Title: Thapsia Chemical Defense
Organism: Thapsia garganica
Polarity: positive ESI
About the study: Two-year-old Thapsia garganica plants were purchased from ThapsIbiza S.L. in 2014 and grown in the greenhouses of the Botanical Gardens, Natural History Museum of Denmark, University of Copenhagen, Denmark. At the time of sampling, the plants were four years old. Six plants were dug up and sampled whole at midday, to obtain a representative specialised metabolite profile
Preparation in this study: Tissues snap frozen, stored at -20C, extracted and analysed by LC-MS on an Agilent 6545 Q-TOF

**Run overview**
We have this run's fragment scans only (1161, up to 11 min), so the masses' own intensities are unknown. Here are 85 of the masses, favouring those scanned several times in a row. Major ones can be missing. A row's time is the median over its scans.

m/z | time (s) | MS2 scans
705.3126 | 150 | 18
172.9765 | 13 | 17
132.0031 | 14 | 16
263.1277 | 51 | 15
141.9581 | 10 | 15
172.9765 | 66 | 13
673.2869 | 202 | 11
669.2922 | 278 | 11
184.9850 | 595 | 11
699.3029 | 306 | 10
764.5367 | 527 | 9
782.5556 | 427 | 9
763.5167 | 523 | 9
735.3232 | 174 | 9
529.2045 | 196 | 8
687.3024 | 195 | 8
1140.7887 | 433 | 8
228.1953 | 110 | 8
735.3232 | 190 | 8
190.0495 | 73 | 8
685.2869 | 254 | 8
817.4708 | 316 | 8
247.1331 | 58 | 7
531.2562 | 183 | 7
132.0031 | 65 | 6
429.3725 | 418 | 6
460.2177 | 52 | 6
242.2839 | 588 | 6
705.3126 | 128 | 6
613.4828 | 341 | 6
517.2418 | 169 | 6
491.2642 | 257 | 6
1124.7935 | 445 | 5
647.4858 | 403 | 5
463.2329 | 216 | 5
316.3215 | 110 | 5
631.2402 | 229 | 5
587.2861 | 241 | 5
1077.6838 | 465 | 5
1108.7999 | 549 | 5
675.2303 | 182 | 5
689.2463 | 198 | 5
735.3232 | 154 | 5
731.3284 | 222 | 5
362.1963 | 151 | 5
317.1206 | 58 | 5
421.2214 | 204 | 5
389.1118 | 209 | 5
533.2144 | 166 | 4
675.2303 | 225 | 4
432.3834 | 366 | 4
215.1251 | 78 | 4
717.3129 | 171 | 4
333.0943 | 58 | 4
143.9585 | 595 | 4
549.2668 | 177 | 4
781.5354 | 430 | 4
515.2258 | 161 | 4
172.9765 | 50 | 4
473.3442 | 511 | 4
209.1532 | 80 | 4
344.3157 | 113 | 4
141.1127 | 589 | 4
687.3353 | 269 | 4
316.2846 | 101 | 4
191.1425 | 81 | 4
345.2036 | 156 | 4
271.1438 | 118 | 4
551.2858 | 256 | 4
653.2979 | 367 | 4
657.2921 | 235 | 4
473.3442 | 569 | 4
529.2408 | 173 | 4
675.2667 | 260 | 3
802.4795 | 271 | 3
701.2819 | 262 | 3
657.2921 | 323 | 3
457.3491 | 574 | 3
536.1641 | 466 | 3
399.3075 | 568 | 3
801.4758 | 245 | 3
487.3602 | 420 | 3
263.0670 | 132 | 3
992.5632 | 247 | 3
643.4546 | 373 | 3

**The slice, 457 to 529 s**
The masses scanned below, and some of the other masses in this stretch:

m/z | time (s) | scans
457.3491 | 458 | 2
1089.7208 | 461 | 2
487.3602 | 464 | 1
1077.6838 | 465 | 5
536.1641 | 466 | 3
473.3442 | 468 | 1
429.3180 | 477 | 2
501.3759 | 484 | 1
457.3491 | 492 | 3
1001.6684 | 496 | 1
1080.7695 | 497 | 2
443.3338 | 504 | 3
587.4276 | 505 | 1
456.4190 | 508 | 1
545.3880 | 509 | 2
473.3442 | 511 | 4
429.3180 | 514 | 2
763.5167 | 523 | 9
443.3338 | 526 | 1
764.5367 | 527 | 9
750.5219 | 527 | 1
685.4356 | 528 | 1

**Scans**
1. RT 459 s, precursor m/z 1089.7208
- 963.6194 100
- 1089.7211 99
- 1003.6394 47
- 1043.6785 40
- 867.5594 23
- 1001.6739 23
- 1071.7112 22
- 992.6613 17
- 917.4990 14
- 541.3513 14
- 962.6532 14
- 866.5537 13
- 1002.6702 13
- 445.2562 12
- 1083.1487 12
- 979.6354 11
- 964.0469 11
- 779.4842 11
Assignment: Neutral losses: H2O to 1071.7112, C2H6O to 1043.6785. Formula: undetermined. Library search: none.

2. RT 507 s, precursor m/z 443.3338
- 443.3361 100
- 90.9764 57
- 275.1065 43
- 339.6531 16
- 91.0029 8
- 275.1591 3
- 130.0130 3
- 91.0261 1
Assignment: Ion formula probably C23H48NaO6+. This scan alone may not settle the call. Much of the strong signal is not assigned to this ion.

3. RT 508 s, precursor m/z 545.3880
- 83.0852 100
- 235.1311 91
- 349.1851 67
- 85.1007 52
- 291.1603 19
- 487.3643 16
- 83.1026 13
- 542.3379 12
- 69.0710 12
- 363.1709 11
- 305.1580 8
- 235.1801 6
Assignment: Fragments with one fitting formula: 85.1007 C6H13+, 83.0852 C6H11+. Formula: undetermined. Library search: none.

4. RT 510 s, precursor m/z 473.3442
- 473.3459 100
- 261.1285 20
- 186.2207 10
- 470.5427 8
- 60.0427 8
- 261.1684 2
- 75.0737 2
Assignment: Ion formula probably C24H50NaO7+. This scan alone may not settle the call.

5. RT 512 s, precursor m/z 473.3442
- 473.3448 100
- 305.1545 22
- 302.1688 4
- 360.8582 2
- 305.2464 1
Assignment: [M+Na]+ of C24H50O7; probably Hexaethylene glycol monododecyl ether, CCCCCCCCCCCCOCCOCCOCCOCCOCCOCCO or a near isomer. Estimated probability 0.70.
Fragment ions:
  473.3448 C24H50NaO7+ (precursor)
  305.1545 C12H26NaO7+ loss of C12H24

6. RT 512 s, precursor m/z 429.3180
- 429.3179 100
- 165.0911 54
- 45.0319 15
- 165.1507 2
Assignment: Ion formula probably C22H46NaO6+. This scan alone may not settle the call. Estimated probability 0.78.
Fragment ions:
  429.3179 C22H46NaO6+ (precursor)
  165.0911 C10H13O2+

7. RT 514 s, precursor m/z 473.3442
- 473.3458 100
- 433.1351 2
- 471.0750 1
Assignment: Ion formula probably C24H50NaO7+. This scan alone may not settle the call.

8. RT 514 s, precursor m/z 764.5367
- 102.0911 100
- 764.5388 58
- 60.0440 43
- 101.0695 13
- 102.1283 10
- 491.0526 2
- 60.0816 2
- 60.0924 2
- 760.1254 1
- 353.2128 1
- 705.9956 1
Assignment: Fragments with one fitting formula: 102.1283 C6H16N+, 101.0695 C4H9N2O+, 60.0440 C2H6NO+. Formula: undetermined. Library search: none.

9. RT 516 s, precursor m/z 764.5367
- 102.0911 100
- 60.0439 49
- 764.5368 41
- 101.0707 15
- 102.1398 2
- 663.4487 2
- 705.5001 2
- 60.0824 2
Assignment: Fragments with one fitting formula: 101.0707 C4H9N2O+, 60.0439 C2H6NO+. Formula: undetermined. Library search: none.

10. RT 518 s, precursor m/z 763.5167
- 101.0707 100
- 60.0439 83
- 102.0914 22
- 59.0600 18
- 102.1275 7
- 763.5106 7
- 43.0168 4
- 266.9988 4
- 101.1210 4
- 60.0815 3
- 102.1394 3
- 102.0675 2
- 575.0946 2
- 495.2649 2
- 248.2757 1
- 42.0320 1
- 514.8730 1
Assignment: Fragments with one fitting formula: 102.1275 C6H16N+, 101.0707 C4H9N2O+, 60.0439 C2H6NO+, 59.0600 C2H7N2+. Formula: undetermined. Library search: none.

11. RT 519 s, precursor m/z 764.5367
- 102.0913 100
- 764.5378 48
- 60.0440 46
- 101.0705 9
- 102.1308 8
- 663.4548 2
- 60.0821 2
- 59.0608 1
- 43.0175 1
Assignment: Fragments with one fitting formula: 101.0705 C4H9N2O+, 60.0440 C2H6NO+. Formula: undetermined. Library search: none.

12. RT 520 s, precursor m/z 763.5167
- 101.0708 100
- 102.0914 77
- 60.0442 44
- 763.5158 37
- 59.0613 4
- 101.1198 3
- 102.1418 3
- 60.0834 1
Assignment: Fragments with one fitting formula: 101.0708 C4H9N2O+, 60.0442 C2H6NO+. Formula: undetermined. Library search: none.

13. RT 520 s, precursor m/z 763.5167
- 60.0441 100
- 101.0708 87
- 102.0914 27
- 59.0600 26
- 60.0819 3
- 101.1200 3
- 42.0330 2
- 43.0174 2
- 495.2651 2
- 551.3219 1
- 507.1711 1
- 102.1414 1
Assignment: Fragments with one fitting formula: 101.0708 C4H9N2O+, 60.0441 C2H6NO+, 59.0600 C2H7N2+. Formula: undetermined. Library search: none.

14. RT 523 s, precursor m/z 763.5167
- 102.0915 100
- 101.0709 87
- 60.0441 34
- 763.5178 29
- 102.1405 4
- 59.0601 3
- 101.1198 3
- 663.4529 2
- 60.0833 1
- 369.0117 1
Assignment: Fragments with one fitting formula: 101.0709 C4H9N2O+, 60.0441 C2H6NO+. Formula: undetermined. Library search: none.

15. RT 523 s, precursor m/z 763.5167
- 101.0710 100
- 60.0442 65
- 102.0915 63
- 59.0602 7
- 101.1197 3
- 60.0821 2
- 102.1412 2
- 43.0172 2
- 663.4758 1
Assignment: Fragments with one fitting formula: 101.0710 C4H9N2O+, 60.0442 C2H6NO+, 59.0602 C2H7N2+. Formula: undetermined. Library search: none.

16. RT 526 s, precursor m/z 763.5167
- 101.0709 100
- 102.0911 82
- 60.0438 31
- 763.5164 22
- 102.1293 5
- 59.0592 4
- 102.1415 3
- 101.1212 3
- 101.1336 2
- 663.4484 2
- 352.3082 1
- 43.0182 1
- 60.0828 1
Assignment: Fragments with one fitting formula: 101.0709 C4H9N2O+, 60.0438 C2H6NO+. Formula: undetermined. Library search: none.

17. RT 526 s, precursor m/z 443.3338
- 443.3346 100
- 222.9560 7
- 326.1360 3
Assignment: Ion formula probably C23H48NaO6+. This scan alone may not settle the call.

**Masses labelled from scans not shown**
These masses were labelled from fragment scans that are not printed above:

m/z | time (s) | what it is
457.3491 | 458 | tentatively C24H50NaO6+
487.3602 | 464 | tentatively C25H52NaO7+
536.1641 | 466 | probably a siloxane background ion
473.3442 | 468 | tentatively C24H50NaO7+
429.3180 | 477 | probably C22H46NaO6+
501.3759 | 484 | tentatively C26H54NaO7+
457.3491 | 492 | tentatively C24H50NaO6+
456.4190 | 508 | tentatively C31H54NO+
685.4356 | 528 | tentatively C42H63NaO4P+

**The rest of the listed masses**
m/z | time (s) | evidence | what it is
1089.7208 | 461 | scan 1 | no label
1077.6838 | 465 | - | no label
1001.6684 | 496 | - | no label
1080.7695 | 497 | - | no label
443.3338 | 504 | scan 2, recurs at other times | tentatively C23H48NaO6+ (the spectrum may be mixed) (perhaps background, or a peak's tail)
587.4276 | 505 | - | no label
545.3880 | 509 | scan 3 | no label
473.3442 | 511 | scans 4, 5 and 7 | likely Hexaethylene glycol monododecyl ether or an isomer, C24H50O7 [M+Na]+, usually a lab contaminant
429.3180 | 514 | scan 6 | tentatively C22H46NaO6+
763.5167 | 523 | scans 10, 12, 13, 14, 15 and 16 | no label
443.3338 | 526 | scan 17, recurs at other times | tentatively C23H48NaO6+ (perhaps background, or a peak's tail)
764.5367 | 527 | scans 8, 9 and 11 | no label
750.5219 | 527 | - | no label